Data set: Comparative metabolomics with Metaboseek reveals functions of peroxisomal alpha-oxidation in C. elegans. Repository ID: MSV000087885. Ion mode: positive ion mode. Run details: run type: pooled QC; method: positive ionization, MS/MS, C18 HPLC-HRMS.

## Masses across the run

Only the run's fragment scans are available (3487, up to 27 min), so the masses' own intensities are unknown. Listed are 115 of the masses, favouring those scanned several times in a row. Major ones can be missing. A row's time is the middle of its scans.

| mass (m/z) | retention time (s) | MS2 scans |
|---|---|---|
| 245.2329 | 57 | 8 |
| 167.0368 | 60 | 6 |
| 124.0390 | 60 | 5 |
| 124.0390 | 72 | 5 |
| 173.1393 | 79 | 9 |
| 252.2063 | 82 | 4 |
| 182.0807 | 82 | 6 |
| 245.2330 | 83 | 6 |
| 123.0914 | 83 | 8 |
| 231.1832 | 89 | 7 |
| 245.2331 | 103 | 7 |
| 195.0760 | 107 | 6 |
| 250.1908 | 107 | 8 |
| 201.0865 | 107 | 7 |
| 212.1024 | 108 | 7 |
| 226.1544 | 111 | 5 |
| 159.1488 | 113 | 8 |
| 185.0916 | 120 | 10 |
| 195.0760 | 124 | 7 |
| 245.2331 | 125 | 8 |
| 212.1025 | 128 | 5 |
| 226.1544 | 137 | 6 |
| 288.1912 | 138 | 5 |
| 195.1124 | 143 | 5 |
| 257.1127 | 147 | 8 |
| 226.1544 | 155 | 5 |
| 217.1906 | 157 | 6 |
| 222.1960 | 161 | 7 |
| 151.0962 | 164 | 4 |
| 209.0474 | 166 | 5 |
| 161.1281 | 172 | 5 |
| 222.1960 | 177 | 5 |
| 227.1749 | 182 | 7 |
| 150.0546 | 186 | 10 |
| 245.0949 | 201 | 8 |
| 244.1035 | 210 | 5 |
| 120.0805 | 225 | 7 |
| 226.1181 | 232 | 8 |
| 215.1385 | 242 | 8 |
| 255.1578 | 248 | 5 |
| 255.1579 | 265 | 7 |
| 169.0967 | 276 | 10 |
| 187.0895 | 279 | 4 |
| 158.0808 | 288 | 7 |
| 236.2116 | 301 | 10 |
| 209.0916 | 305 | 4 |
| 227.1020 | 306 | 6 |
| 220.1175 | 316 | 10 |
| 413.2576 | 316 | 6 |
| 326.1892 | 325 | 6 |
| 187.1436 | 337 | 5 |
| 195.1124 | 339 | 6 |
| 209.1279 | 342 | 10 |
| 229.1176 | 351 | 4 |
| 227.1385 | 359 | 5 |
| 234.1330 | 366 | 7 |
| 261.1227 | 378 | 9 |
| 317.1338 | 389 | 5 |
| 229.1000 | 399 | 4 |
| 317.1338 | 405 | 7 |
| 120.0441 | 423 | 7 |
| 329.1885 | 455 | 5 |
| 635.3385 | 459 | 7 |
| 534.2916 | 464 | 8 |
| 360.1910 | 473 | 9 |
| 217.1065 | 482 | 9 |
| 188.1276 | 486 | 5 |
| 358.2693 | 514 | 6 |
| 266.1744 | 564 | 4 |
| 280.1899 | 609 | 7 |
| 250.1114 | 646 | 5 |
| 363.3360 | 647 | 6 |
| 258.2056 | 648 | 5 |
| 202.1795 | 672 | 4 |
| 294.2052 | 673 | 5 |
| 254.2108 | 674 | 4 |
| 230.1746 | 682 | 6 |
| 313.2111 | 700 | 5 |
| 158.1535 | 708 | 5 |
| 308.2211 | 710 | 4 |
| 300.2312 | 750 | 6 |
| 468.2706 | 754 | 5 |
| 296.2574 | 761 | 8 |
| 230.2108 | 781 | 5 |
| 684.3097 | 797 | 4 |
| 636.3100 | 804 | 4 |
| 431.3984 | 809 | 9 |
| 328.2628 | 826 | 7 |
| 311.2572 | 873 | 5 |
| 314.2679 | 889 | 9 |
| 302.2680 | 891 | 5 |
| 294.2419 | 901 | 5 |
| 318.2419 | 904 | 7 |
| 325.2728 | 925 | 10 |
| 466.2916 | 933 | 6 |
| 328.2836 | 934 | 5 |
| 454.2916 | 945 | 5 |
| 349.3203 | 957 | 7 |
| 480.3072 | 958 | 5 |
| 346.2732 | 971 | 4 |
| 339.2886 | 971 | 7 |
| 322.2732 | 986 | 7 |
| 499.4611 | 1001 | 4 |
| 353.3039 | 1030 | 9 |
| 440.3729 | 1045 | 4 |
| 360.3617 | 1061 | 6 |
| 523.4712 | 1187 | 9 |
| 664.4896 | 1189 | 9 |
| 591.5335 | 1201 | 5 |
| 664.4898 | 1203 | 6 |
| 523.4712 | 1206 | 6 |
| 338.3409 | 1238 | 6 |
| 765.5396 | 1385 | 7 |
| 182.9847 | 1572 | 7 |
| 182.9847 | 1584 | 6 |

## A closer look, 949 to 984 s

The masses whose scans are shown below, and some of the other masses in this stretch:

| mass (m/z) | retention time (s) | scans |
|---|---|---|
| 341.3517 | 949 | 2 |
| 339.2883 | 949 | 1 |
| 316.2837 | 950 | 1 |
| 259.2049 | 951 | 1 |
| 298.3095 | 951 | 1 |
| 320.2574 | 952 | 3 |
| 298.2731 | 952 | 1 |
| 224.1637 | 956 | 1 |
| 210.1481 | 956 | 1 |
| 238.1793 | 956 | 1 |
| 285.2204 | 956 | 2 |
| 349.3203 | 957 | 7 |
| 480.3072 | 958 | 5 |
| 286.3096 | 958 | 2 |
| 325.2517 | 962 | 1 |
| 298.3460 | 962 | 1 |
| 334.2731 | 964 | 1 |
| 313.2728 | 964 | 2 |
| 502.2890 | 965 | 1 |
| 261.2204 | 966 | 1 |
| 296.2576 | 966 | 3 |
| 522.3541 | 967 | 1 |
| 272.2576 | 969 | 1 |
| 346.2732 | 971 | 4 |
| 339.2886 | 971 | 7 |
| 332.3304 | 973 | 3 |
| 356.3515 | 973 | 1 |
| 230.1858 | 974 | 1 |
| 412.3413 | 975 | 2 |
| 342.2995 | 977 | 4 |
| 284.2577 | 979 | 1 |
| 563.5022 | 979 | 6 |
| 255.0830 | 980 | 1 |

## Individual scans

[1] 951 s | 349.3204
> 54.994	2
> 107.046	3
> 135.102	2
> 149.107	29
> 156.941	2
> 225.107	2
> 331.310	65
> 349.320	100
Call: Composition C22H41N2O+; not identified further.
Chance of each structure:
  CCCCCCCCCCCCCCC1(O)C=CC2=[N+](C)CCCN21 as [M]+: 0.05
  CCCCCCCCCCCCCCC1([O-])C=CC2=[N+](C)CCCN21 as [M+H]+: 0.05
  something else: 0.90
Annotated peaks:
  149.107: C9H13N2+
  331.310: C22H39N2+ (loss of H2O)
  349.320: C22H41N2O+ (precursor)

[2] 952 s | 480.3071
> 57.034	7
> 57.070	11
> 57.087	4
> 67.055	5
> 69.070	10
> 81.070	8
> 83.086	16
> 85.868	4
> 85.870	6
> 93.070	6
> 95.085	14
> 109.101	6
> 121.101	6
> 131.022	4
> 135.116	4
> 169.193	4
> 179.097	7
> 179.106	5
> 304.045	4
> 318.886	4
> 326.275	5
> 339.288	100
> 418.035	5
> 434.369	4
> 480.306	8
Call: LPE 18:1, C23H46NO7P, [M+H]+; lysophosphatidylethanolamine by its class-specific fragments. The chain is known only by its carbons and double bonds.
Annotated peaks:
  57.034: C3H5O+
  57.070: C4H9+
  67.055: C5H7+
  69.070: C5H9+
  81.070: C6H9+
  83.086: C6H11+
  93.070: C7H9+
  95.085: C7H11+
  109.101: C8H13+
  121.101: C9H13+
  135.116: C10H15+
  179.106: C11H15O2+
  339.288: C21H39O3+
  480.306: C23H47NO7P+ (precursor)

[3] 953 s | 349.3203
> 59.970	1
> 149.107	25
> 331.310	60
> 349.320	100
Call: Ion C22H41N2O+, likely [M+H]+ of C22H40N2O; structure open.
Annotated peaks:
  149.107: C9H13N2+
  331.310: C22H39N2+ (loss of H2O)
  349.320: C22H41N2O+ (precursor)

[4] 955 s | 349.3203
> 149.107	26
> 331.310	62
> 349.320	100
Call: Ion C22H41N2O+, likely [M+H]+ of C22H40N2O; structure open.
Annotated peaks:
  149.107: C9H13N2+
  331.310: C22H39N2+ (loss of H2O)
  349.320: C22H41N2O+ (precursor)

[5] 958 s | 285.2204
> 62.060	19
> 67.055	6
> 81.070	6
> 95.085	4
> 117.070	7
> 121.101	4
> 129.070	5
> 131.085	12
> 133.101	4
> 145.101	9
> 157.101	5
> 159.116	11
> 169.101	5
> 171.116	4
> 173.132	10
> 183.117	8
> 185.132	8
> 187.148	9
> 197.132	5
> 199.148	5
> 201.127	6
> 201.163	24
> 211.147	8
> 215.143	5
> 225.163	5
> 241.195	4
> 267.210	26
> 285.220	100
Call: A weak lead: FA 20:5, C20H30O2, [M+H-H2O]+.
Annotated peaks:
  67.055: C5H7+
  81.070: C6H9+
  95.085: C7H11+
  117.070: C9H9+
  121.101: C9H13+
  129.070: C10H9+
  131.085: C10H11+
  133.101: C10H13+
  145.101: C11H13+
  157.101: C12H13+
  159.116: C12H15+
  169.101: C13H13+
  171.116: C13H15+
  173.132: C13H17+
  183.117: C14H15+
  185.132: C14H17+
  187.148: C14H19+ (loss of C6H10O)
  197.132: C15H17+ (loss of C5H12O)
  199.148: C15H19+ (loss of C5H10O)
  201.127: C14H17O+ (loss of C6H12)
  201.163: C15H21+ (loss of C5H8O)
  211.147: C16H19+ (loss of C4H10O)
  215.143: C15H19O+ (loss of C5H10)
  225.163: C17H21+ (loss of C3H8O)
  241.195: C18H25+ (loss of C2H4O)
  267.210: C20H27+ (loss of H2O)
  285.220: C20H29O+ (precursor)

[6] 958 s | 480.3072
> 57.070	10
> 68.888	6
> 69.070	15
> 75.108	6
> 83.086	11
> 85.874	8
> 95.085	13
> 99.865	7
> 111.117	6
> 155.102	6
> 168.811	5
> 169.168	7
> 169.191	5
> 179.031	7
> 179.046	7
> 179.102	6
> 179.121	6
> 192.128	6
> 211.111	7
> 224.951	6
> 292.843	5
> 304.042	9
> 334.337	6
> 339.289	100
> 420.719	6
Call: Lipid: LPE 18:1 (C23H46NO7P, [M+H]+). The chain is known only by its carbons and double bonds.
Annotated peaks:
  57.070: C4H9+
  69.070: C5H9+
  83.086: C6H11+
  95.085: C7H11+
  111.117: C8H15+
  179.046: C6H12O4P+
  211.111: C15H15O+
  339.289: C21H39O3+

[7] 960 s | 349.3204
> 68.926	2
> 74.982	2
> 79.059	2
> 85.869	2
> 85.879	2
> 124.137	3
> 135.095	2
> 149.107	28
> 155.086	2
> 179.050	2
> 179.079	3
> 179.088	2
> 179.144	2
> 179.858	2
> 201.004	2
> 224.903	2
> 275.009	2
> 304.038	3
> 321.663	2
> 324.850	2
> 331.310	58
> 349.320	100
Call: Composition C22H41N2O+; not identified further. A better scan would help confirm this.
Annotated peaks:
  149.107: C9H13N2+
  331.310: C22H39N2+ (loss of H2O)
  349.320: C22H41N2O+ (precursor)

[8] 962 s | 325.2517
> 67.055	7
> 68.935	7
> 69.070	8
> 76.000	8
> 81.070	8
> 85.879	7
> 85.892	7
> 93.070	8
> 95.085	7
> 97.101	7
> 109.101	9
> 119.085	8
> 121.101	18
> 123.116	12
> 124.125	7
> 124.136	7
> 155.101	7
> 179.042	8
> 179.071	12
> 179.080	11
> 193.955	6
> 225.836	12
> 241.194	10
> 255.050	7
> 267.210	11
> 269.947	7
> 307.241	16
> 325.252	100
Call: Ion formula probably C23H33O+.
Chance of each structure for C23H32O [M+H]+:
  8,18-propano-retinal, CC(C=CC=C(C)C1=CC2=C(CCCC1)CCCC2(C)C)=CC=O: 0.10
  CC(C=CC1=C(C)CCCC1(C)C)=C1CCCC(=CC=O)C2CC12: 0.05
  CC(C=CC1=C(C)CCCC1(C)C)=CC=C1CCCC(C=O)=C1C: 0.04
  CC(C=CC1=C(C)CCCC1(C)C)=C1C=CC(=CC=O)CCCC1: 0.04
  CC(C=CC1=C(C=CC2=C(C)CCCC2(C)C)CCCC1)=CC=O: 0.04
  something else: 0.73
Annotated peaks:
  67.055: C5H7+
  69.070: C5H9+
  81.070: C6H9+
  93.070: C7H9+
  95.085: C7H11+
  97.101: C7H13+
  109.101: C8H13+
  119.085: C9H11+
  121.101: C9H13+
  123.116: C9H15+
  241.194: C18H25+ (loss of C5H8O)
  267.210: C20H27+ (loss of C3H6O)
  307.241: C23H31+ (loss of H2O)
  325.252: C23H33O+ (precursor)

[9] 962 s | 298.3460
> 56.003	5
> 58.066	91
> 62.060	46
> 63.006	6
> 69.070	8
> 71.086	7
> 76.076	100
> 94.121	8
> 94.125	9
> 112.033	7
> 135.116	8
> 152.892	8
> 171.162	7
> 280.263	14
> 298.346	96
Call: Ion formula probably C20H44N+.

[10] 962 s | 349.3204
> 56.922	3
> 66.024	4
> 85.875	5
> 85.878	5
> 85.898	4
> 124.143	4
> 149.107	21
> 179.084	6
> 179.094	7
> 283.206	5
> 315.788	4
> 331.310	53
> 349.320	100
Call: Ion formula probably C22H41N2O+.
Annotated peaks:
  149.107: C9H13N2+
  331.310: C22H39N2+ (loss of H2O)
  349.320: C22H41N2O+ (precursor)

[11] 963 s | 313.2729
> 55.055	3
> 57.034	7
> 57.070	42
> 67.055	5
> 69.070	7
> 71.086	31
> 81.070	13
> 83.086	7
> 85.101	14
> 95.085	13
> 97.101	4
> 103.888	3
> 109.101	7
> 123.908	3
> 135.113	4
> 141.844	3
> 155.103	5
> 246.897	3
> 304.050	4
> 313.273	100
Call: A weak lead: MG 16:0, C19H38O4, [M+H-H2O]+.
Annotated peaks:
  55.055: C4H7+
  57.034: C3H5O+
  57.070: C4H9+
  67.055: C5H7+
  69.070: C5H9+
  71.086: C5H11+
  81.070: C6H9+
  83.086: C6H11+
  85.101: C6H13+
  95.085: C7H11+
  97.101: C7H13+
  109.101: C8H13+
  313.273: C19H37O3+ (precursor)

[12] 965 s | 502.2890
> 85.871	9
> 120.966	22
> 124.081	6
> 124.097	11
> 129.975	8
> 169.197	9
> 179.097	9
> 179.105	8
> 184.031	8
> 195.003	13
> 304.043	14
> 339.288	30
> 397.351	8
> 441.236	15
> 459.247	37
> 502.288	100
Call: Likely the lipid LPE 18:1 (C23H46NO7P, [M+Na]+).

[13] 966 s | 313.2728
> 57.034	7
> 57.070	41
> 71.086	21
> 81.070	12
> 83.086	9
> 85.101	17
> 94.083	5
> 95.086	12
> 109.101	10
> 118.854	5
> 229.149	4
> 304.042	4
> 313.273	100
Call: A weak lead: MG 16:0, C19H38O4, [M+H-H2O]+.
Annotated peaks:
  57.034: C3H5O+
  57.070: C4H9+
  71.086: C5H11+
  81.070: C6H9+
  83.086: C6H11+
  85.101: C6H13+
  95.086: C7H11+
  109.101: C8H13+
  313.273: C19H37O3+ (precursor)

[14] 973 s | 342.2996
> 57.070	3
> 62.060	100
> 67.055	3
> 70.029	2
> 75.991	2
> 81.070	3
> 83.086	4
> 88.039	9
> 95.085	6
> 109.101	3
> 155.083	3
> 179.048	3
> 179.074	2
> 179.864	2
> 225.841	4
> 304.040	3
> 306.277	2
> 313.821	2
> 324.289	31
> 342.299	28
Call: Ion C20H40NO3+, likely [M+H]+ of C20H39NO3; structure open. Likely class: Organonitrogen compounds.
Annotated peaks:
  62.060: C2H8NO+
  88.039: C3H6NO2+
  95.085: C7H11+
  324.289: C20H38NO2+ (loss of H2O)
  342.299: C20H40NO3+ (precursor)

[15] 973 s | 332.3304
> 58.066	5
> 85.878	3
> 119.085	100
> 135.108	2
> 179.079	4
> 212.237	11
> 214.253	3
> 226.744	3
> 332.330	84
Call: [M]+ of C23H42N; probably dodecyl-[(4-ethylphenyl)methyl]-dimethylazanium, CCCCCCCCCCCC[N+](C)(C)Cc1ccc(CC)cc1 or a near isomer.
Annotated peaks:
  58.066: C3H8N+
  119.085: C9H11+
  212.237: C14H30N+
  332.330: C23H42N+ (precursor)

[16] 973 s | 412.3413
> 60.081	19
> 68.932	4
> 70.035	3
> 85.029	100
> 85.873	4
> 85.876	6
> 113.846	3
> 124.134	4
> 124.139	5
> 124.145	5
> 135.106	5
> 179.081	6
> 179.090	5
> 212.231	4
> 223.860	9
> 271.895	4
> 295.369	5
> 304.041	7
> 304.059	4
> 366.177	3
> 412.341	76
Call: Ion formula probably C24H46NO4+. Likely class: Fatty Acyls.
Annotated peaks:
  60.081: C3H10N+
  85.029: C4H5O2+
  412.341: C24H46NO4+ (precursor)

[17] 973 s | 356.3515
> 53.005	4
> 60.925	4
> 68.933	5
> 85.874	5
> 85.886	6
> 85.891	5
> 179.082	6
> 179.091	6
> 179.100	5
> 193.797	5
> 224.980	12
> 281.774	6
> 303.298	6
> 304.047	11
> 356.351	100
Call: Ion formula probably C22H46NO2+.

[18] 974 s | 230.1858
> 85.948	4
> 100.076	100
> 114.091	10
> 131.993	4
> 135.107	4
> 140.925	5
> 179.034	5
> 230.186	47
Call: Small ions: 114.091 C6H12NO+, 100.076 C5H10NO+. Ranked ion formulas (unconfirmed): C11H24N3O2+ 0.32. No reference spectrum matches.

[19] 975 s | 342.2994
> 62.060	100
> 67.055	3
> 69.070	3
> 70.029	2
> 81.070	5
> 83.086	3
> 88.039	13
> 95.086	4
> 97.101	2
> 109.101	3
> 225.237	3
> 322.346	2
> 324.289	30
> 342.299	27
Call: Ion C20H40NO3+, likely [M+H]+ of C20H39NO3; structure open.
Annotated peaks:
  62.060: C2H8NO+
  81.070: C6H9+
  88.039: C3H6NO2+
  324.289: C20H38NO2+ (loss of H2O)
  342.299: C20H40NO3+ (precursor)

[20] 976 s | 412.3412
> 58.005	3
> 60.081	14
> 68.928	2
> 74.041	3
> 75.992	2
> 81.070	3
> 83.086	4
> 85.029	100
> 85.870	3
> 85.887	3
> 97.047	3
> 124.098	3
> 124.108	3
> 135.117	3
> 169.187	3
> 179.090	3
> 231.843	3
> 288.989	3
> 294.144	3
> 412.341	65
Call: Ion formula probably C24H46NO4+. A better scan would help confirm this.
Annotated peaks:
  60.081: C3H10N+
  83.086: C6H11+
  85.029: C4H5O2+
  412.341: C24H46NO4+ (precursor)

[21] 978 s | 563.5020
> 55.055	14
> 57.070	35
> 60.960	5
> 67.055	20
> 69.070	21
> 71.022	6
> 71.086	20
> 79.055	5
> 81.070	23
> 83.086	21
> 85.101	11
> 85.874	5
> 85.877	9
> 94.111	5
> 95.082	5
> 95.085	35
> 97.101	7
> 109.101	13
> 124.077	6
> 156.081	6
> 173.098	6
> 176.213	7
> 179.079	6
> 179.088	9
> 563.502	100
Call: Ion formula probably C36H67O4+. The call may need more than this one scan.
Annotated peaks:
  55.055: C4H7+
  57.070: C4H9+
  67.055: C5H7+
  69.070: C5H9+
  71.086: C5H11+
  79.055: C6H7+
  81.070: C6H9+
  83.086: C6H11+
  85.101: C6H13+
  95.085: C7H11+
  97.101: C7H13+
  109.101: C8H13+
  563.502: C36H67O4+ (precursor)

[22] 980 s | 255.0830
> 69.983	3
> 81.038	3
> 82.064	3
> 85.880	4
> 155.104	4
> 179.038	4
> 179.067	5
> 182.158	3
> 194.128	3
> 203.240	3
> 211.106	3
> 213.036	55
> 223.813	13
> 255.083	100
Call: Ion formula probably C10H16NaO6+.
Annotated peaks:
  155.104: C7H16NaO2+ (loss of C3O4)
  179.067: C8H12NaO3+ (loss of C2H4O3)
  213.036: C7H10NaO6+ (loss of C3H6)
  255.083: C10H16NaO6+ (precursor)

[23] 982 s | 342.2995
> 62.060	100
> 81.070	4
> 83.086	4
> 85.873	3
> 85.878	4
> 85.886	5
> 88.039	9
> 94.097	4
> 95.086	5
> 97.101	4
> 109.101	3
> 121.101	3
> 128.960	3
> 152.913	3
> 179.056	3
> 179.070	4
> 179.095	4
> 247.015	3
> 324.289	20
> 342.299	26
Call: Ion C20H40NO3+, likely [M+H]+ of C20H39NO3; structure open.
Annotated peaks:
  62.060: C2H8NO+
  81.070: C6H9+
  88.039: C3H6NO2+
  95.086: C7H11+
  324.289: C20H38NO2+ (loss of H2O)
  342.299: C20H40NO3+ (precursor)

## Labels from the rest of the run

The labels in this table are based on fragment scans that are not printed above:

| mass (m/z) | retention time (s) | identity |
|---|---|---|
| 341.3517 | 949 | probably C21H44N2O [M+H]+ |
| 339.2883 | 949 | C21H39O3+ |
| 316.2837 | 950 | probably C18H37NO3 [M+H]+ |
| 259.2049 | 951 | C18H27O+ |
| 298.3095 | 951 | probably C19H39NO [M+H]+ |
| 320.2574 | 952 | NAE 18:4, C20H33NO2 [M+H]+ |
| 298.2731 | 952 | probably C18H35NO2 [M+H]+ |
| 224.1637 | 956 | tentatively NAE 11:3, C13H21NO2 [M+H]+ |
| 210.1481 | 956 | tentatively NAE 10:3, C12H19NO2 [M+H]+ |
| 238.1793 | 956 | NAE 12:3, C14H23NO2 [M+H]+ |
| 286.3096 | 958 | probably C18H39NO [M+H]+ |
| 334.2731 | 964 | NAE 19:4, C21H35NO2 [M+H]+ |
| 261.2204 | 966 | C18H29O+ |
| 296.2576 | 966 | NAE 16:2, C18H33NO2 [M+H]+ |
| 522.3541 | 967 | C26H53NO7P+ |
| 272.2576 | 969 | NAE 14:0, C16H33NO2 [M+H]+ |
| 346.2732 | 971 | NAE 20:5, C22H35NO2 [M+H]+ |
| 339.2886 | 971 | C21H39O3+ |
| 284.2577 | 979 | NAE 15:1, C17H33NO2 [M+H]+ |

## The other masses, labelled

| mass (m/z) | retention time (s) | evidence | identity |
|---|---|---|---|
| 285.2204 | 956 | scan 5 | tentatively FA 20:5, C20H30O2 [M+H-H2O]+ |
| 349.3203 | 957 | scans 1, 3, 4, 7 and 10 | probably C22H40N2O [M+H]+ |
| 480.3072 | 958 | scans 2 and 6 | LPE 18:1, C23H46NO7P [M+H]+ |
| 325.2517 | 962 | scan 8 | tentatively C23H33O+ |
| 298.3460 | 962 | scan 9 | tentatively C20H44N+ |
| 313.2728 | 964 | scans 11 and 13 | tentatively MG 16:0, C19H38O4 [M+H-H2O]+ |
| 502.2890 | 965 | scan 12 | likely LPE 18:1, C23H46NO7P [M+Na]+ |
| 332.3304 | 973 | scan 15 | likely dodecyl-[(4-ethylphenyl)methyl]-dimethylazanium or an isomer, C23H42N [M]+, usually a lab contaminant |
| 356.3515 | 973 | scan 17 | tentatively C22H46NO2+ |
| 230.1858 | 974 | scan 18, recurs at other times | unlabelled (perhaps background, or a peak's tail) |
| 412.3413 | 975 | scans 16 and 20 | tentatively C24H46NO4+ |
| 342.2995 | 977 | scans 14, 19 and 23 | probably C20H39NO3 [M+H]+ |
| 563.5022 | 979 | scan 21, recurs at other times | tentatively C36H67O4+ (perhaps background, or a peak's tail) |
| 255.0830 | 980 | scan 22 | tentatively C10H16NaO6+ |